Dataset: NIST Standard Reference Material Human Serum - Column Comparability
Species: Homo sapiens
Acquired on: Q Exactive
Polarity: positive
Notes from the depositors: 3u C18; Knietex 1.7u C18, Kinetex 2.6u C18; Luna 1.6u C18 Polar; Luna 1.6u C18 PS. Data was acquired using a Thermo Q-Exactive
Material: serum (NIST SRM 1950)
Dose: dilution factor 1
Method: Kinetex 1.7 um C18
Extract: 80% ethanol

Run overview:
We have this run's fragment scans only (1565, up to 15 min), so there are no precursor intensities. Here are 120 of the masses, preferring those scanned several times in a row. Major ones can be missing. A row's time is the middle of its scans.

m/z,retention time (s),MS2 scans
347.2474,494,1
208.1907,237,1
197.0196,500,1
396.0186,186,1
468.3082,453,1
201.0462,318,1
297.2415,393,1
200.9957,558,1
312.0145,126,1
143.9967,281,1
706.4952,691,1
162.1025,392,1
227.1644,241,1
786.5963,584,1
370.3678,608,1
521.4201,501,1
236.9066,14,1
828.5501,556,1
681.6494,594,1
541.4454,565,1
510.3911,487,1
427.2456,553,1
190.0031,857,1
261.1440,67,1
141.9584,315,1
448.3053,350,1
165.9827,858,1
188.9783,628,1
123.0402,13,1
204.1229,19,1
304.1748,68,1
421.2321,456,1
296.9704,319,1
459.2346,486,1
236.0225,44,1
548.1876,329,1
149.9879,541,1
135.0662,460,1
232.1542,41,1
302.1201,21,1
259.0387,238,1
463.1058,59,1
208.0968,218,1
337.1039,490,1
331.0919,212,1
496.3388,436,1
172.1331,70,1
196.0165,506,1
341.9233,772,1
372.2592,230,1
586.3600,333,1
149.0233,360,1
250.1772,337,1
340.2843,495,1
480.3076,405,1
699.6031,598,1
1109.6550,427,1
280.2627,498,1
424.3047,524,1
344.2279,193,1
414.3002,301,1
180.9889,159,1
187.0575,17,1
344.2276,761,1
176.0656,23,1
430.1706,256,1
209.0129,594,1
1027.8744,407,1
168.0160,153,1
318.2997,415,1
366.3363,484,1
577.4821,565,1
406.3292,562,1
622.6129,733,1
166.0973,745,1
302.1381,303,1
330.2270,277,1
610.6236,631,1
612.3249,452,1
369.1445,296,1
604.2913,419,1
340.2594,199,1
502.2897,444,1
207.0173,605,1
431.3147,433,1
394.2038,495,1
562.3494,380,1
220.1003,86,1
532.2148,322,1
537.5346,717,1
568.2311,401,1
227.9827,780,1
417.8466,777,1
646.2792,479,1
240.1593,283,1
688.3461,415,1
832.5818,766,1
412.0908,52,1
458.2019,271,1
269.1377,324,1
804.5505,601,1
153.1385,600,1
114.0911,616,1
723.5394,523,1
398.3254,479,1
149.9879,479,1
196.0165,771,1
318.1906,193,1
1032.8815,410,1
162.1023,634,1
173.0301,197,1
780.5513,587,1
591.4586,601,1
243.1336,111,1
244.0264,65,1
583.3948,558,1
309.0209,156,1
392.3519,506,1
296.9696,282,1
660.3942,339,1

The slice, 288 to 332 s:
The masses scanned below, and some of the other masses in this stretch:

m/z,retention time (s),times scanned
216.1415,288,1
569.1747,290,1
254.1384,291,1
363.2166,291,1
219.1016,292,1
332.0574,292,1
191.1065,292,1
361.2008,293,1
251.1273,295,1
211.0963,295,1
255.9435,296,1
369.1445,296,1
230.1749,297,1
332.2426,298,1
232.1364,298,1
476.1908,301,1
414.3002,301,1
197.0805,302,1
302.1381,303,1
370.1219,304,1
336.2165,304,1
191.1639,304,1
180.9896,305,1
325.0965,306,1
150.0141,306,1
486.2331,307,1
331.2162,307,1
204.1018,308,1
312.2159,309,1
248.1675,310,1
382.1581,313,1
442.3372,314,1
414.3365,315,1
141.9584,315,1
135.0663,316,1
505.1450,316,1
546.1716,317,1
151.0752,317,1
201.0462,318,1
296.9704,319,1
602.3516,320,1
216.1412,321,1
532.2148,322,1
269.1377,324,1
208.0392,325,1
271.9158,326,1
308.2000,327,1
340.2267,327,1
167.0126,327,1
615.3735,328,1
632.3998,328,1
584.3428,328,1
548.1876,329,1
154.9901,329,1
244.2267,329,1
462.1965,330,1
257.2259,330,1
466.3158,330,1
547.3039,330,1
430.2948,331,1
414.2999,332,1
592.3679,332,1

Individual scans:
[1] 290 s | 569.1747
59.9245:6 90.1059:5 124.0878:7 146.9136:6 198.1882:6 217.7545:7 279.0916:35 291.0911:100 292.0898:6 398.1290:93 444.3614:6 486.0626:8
Ion C25H29N8O4S2+, likely [M+H]+ of C25H28N8O4S2; structure open.
Ranked candidates for C25H28N8O4S2 [M+H]+: Cc1cc(C)nc(NS(=O)(=O)c2ccc(NCNc3ccc(S(=O)(=O)Nc4nc(C)cc(C)n4)cc3)cc2)n1 (in silico): 0.19 | Cc1cc(NS(=O)(=O)c2ccc(NCNc3ccc(S(=O)(=O)Nc4cc(C)nc(C)n4)cc3)cc2)nc(C)n1 (in silico): 0.03 | none of these: 0.78
Peak formulas, by exact mass: 398.1290: C19H20N5O3S+

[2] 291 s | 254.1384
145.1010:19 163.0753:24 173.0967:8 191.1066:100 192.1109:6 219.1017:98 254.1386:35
C13H16O4, seen as [M+NH4]+; assigned to Ibuprofen carboxy acid, CC(Cc1ccc(C(C)C(=O)O)cc1)C(=O)O.
Ranked candidates for C13H16O4 [M+NH4]+: Ibuprofen carboxy acid, CC(Cc1ccc(C(C)C(=O)O)cc1)C(=O)O: 0.92 | none of these: 0.08
Peak formulas, by exact mass: 254.1386: precursor | 219.1017: C13H15O3+ loss of H2O + NH3 | 191.1066: C12H15O2+ loss of CH5NO2 | 173.0967: C12H13O+ | 163.0753: C10H11O2+ loss of C3H9NO2 | 145.1010: C11H13+

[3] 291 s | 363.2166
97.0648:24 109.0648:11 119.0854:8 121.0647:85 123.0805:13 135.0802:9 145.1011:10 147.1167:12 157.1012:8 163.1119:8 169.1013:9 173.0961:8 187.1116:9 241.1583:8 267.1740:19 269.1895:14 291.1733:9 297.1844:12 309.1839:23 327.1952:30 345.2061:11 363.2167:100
C21H30O5, seen as [M+H]+. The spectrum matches Hydrocortisone, CC12CCC(=O)C=C1CCC1C2C(O)CC2(C)C1CCC2(O)C(=O)CO (MSI level 2).
Peak formulas, by exact mass: 363.2167: precursor | 345.2061: C21H29O4+ loss of H2O | 327.1952: C21H27O3+ loss of 2 H2O | 309.1839: C21H25O2+ loss of 3 H2O | 297.1844: C20H25O2+ | 291.1733: C21H23O+ | 269.1895: C19H25O+ loss of C2H6O4 | 267.1740: C19H23O+ | 241.1583: C17H21O+ | 187.1116: C13H15O+ | 173.0961: C12H13O+ | 169.1013: C13H13+ | 163.1119: C11H15O+ | 157.1012: C12H13+ | 147.1167: C11H15+ | 145.1011: C11H13+ | 135.0802: C9H11O+ | 123.0805: C8H11O+ | 121.0647: C8H9O+ | 119.0854: C9H11+ | 109.0648: C7H9O+ | 97.0648: C6H9O+

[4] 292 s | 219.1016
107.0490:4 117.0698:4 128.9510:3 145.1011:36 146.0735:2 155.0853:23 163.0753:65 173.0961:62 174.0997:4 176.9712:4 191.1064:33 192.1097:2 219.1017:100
Appears at about the same time as scan 2, and together they fit one molecule, C13H16O4, as [M+NH4]+ there and [M+H-H2O]+ here. So this ion is probably C13H15O3+.
Peak formulas, by exact mass: 219.1017: precursor | 191.1064: C12H15O2+ loss of CO | 173.0961: C12H13O+ loss of CH2O2 | 163.0753: C10H11O2+ loss of C3H4O | 155.0853: C12H11+ loss of CH2O2 + H2O | 145.1011: C11H13+ loss of C2H2O3 | 117.0698: C9H9+ | 107.0490: C7H7O+

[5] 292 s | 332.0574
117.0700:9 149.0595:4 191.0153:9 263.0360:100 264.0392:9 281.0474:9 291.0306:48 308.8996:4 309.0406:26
By mass alone: 117.0700 C9H9+.

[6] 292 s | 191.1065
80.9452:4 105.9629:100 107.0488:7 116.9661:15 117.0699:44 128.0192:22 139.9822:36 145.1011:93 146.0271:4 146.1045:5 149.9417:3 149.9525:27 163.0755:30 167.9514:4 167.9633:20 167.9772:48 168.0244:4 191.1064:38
Ion formula C12H15O2+; adduct and structure open. Possibly formed in the source. Some main peaks are unassigned, so the spectrum may be mixed.

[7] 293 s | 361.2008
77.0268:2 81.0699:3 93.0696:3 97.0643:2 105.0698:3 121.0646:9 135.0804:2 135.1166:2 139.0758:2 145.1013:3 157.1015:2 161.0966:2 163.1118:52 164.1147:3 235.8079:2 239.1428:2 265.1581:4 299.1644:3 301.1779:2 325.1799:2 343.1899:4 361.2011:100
[M+H]+ of C21H28O5. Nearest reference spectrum Cortisone, C1(=O)C=C2CCC3C(C(=O)CC4(C)C3CCC4(O)C(=O)CO)C2(C)CC1; the fit is partial, so an isomer is as likely.
Peak formulas, by exact mass: 361.2011: precursor | 343.1899: C21H27O4+ loss of H2O | 325.1799: C21H25O3+ loss of 2 H2O | 299.1644: C19H23O3+ loss of C2H6O2 | 265.1581: C19H21O+ | 239.1428: C17H19O+ | 163.1118: C11H15O+ | 161.0966: C11H13O+ | 145.1013: C11H13+ | 139.0758: C8H11O2+ | 135.1166: C10H15+ | 135.0804: C9H11O+ | 121.0646: C8H9O+ | 105.0698: C8H9+ | 97.0643: C6H9O+ | 93.0696: C7H9+ | 81.0699: C6H9+

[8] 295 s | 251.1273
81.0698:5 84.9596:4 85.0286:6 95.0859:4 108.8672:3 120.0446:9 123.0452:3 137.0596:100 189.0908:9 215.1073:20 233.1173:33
Ion formula C14H19O4+; adduct and structure open.
Peak formulas, by exact mass: 233.1173: C14H17O3+ loss of H2O | 215.1073: C14H15O2+ loss of 2 H2O | 189.0908: C12H13O2+ loss of C2H6O2 | 137.0596: C8H9O2+ | 85.0286: C4H5O2+ | 81.0698: C6H9+

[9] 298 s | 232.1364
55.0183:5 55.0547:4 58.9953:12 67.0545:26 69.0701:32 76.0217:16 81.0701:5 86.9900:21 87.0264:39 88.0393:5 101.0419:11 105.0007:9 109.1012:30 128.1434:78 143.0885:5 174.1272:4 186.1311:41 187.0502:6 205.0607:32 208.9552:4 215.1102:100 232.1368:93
Likely 2-heptyl-1,3-thiazolidine-4-carboxylic acid, CCCCCCCC1NC(C(=O)O)CS1 (C11H21NO2S, [M+H]+).
Ranked candidates for C11H21NO2S [M+H]+: 2-heptyl-1,3-thiazolidine-4-carboxylic acid, CCCCCCCC1NC(C(=O)O)CS1: 0.70 | 2-heptan-3-yl-1,3-thiazolidine-4-carboxylic acid, CCCCC(CC)C1NC(C(=O)O)CS1: 0.03 | none of these: 0.27
Peak formulas, by exact mass: 232.1368: precursor | 215.1102: C11H19O2S+ loss of NH3 | 186.1311: C10H20NS+ loss of CH2O2 | 143.0885: C8H15S+ loss of C3H7NO2 | 128.1434: C8H18N+ | 109.1012: C8H13+ | 105.0007: C3H5O2S+ | 101.0419: C5H9S+ | 88.0393: C3H6NO2+ | 87.0264: C4H7S+ | 86.9900: C3H3OS+ | 81.0701: C6H9+ | 76.0217: C2H6NS+ | 69.0701: C5H9+ | 67.0545: C5H7+ | 58.9953: C2H3S+ | 55.0183: C3H3O+

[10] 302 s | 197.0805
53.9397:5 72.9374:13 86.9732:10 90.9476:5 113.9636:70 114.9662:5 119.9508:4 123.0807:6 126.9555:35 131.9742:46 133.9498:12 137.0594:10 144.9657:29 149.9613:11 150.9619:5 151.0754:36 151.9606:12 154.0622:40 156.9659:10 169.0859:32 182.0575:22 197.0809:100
Best ion formula, uncertain: C10H13O4+. This spectrum alone may not be enough to confirm it. Some main peaks are unassigned, so the spectrum may be mixed.

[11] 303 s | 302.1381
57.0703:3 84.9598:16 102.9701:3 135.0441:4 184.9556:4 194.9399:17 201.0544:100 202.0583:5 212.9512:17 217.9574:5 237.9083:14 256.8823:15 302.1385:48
Best ion formula, uncertain: C17H20NO4+.
Peak formulas, by exact mass: 302.1385: precursor | 201.0544: C12H9O3+

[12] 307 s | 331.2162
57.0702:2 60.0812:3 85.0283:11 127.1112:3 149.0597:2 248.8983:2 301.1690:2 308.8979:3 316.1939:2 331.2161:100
By mass alone: 85.0283 C4H5O2+, 60.0812 C3H10N+, 57.0702 C4H9+. Candidate ion formulas, none certain: C15H31N4O2S+ 0.46.

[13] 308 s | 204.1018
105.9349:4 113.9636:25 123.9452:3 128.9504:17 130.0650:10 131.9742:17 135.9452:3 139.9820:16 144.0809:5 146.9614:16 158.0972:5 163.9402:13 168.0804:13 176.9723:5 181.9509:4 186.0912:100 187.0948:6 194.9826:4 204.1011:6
[M+H]+ of C12H13NO2; best candidate, uncertain: Indole-3-butyric acid, O=C(O)CCCc1c[nH]c2ccccc12.
Ranked candidates for C12H13NO2 [M+H]+: Indole-3-butyric acid, O=C(O)CCCc1c[nH]c2ccccc12: 0.58 | none of these: 0.42
Peak formulas, by exact mass: 204.1011: precursor | 186.0912: C12H12NO+ loss of H2O | 168.0804: C12H10N+ loss of 2 H2O | 158.0972: C11H12N+ loss of CH2O2 | 144.0809: C10H10N+ loss of C2H4O2 | 130.0650: C9H8N+ loss of C3H6O2

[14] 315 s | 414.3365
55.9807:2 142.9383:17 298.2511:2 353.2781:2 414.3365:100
Best ion formula, uncertain: C27H44NO2+.

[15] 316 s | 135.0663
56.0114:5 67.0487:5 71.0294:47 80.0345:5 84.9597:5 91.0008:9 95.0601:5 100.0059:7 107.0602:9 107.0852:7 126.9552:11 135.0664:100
Best ion formula, uncertain: C6H7N4+.

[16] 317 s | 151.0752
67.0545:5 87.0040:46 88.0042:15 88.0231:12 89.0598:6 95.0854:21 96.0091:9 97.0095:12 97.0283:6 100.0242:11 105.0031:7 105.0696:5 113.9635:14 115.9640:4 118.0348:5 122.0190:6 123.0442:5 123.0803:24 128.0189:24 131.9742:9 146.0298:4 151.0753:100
Ion formula C9H11O2+; adduct and structure open.

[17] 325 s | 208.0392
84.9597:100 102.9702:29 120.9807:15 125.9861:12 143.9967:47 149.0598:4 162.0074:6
Likely calcium adduct ion: CaC7H10N3O2+.

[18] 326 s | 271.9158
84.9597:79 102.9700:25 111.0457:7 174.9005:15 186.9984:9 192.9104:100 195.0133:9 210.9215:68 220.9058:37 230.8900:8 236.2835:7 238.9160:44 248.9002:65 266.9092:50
Reads as inorganic or metal-containing ion.

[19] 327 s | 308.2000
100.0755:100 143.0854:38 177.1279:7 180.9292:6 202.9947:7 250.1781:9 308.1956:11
Best ion formula, uncertain: C21H26NO+.
Peak formulas, by exact mass: 177.1279: C12H17O+ | 143.0854: C11H11+ | 100.0755: C5H10NO+

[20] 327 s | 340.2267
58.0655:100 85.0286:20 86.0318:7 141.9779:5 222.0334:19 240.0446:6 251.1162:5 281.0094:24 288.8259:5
Ion C22H30NO2+, likely [M+H]+ of C22H29NO2; structure open.
Ranked candidates for C22H29NO2 [M+H]+: Levopropoxyphene, CCC(=O)OC(Cc1ccccc1)(c1ccccc1)C(C)CN(C)C: 0.48 | none of these: 0.52
Peak formulas, by exact mass: 85.0286: C4H5O2+ | 58.0655: C3H8N+

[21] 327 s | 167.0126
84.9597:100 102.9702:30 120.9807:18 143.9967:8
Reads as inorganic or metal-containing ion.

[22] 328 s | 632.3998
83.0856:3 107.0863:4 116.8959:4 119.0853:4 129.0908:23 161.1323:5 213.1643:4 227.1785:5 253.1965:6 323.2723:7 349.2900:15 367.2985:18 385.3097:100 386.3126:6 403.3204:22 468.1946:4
Best ion formula, uncertain: C32H58NO11+. Some main peaks are unassigned, so the spectrum may be mixed.

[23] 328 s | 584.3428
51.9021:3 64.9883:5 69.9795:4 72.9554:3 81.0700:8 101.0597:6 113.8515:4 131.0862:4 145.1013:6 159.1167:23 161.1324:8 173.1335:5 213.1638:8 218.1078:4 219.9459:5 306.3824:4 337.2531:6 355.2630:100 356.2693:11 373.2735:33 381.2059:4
Ion C30H50NO10+, likely [M+NH4]+ of C30H46O10; structure open. Class: Steroids and steroid derivatives.
Peak formulas, by exact mass: 373.2735: C24H37O3+ | 355.2630: C24H35O2+ | 213.1638: C16H21+ | 161.1324: C12H17+ | 159.1167: C12H15+ | 145.1013: C11H13+ | 101.0597: C5H9O2+ | 81.0700: C6H9+

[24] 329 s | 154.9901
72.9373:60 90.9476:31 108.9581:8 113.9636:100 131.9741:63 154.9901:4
Reads as inorganic or metal-containing ion.

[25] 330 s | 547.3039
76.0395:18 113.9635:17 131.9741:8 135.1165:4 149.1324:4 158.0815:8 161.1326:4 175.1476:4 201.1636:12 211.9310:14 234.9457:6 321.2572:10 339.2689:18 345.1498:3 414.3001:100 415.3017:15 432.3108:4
Ion formula C26H47N2O8S+; adduct and structure open. A better scan would help confirm this.

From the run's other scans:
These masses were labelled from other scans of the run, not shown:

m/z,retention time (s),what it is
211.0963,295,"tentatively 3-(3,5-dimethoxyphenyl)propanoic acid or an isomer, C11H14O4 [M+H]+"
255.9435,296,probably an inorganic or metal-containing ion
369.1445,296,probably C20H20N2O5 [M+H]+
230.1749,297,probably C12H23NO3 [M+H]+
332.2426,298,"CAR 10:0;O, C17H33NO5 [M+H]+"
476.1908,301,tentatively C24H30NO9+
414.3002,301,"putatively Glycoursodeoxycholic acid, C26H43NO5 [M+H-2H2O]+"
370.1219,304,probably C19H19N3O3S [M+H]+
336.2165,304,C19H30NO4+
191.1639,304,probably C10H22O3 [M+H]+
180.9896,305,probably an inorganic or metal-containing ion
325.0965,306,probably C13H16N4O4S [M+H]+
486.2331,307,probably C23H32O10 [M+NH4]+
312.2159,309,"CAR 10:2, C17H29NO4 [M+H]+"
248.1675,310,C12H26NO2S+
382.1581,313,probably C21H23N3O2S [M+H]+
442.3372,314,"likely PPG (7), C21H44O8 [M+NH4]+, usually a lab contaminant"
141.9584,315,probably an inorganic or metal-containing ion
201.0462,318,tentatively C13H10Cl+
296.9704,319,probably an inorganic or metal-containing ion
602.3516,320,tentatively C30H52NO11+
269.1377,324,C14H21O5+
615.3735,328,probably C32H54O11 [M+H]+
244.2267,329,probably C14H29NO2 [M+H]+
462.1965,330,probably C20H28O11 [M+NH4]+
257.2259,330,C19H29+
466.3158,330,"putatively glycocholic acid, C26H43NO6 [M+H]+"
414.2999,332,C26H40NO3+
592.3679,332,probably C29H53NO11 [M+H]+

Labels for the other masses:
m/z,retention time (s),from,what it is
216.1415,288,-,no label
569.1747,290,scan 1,probably C25H28N8O4S2 [M+H]+
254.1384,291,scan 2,"Ibuprofen carboxy acid, C13H16O4 [M+NH4]+"
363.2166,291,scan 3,"putatively Hydrocortisone, C21H30O5 [M+H]+"
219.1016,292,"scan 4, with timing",probably [M+H-H2O]+ of the molecule that gives 254.1384 (Ibuprofen carboxy acid)
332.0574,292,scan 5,no label
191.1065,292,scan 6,probably C12H15O2+ (the spectrum may be mixed)
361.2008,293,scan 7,"tentatively Cortisone or an isomer, C21H28O5 [M+H]+"
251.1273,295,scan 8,C14H19O4+
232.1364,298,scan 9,"likely 2-heptyl-1,3-thiazolidine-4-carboxylic acid, C11H21NO2S [M+H]+"
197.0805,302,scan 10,tentatively C10H13O4+ (the spectrum may be mixed)
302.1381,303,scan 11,tentatively C17H20NO4+
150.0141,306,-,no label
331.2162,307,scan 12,no label
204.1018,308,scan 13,"tentatively Indole-3-butyric acid, C12H13NO2 [M+H]+"
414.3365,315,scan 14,tentatively C27H44NO2+
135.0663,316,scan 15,tentatively C6H7N4+
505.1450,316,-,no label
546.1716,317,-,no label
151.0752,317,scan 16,probably C9H11O2+
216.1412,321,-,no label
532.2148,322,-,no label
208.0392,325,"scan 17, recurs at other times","probably a calcium adduct ion (perhaps background, or a peak's tail)"
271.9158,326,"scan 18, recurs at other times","probably an inorganic or metal-containing ion (perhaps background, or a peak's tail)"
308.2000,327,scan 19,tentatively C21H26NO+
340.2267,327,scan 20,probably C22H29NO2 [M+H]+
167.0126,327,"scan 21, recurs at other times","probably an inorganic or metal-containing ion (perhaps background, or a peak's tail)"
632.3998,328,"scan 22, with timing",probably [M+NH4]+ of the molecule that gives 615.3735 (C32H54O11)
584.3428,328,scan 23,probably C30H46O10 [M+NH4]+
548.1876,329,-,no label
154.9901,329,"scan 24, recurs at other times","probably an inorganic or metal-containing ion (perhaps background, or a peak's tail)"
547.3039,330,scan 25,probably C26H47N2O8S+
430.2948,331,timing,probably [M+H-2H2O]+ of the molecule that gives 466.3158 (putatively glycocholic acid)

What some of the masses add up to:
- At 291 s, 2 masses probably come from one molecule, Ibuprofen carboxy acid (C13H16O4): 254.1384 [M+NH4]+ and 219.1016 [M+H-H2O]+.
- At 328 s, 2 masses probably come from one molecule, C32H54O11: 615.3735 [M+H]+ and 632.3998 [M+NH4]+.
- At 330 s, 2 masses probably come from one molecule, putatively glycocholic acid (C26H43NO6): 466.3158 [M+H]+ and 430.2948 [M+H-2H2O]+.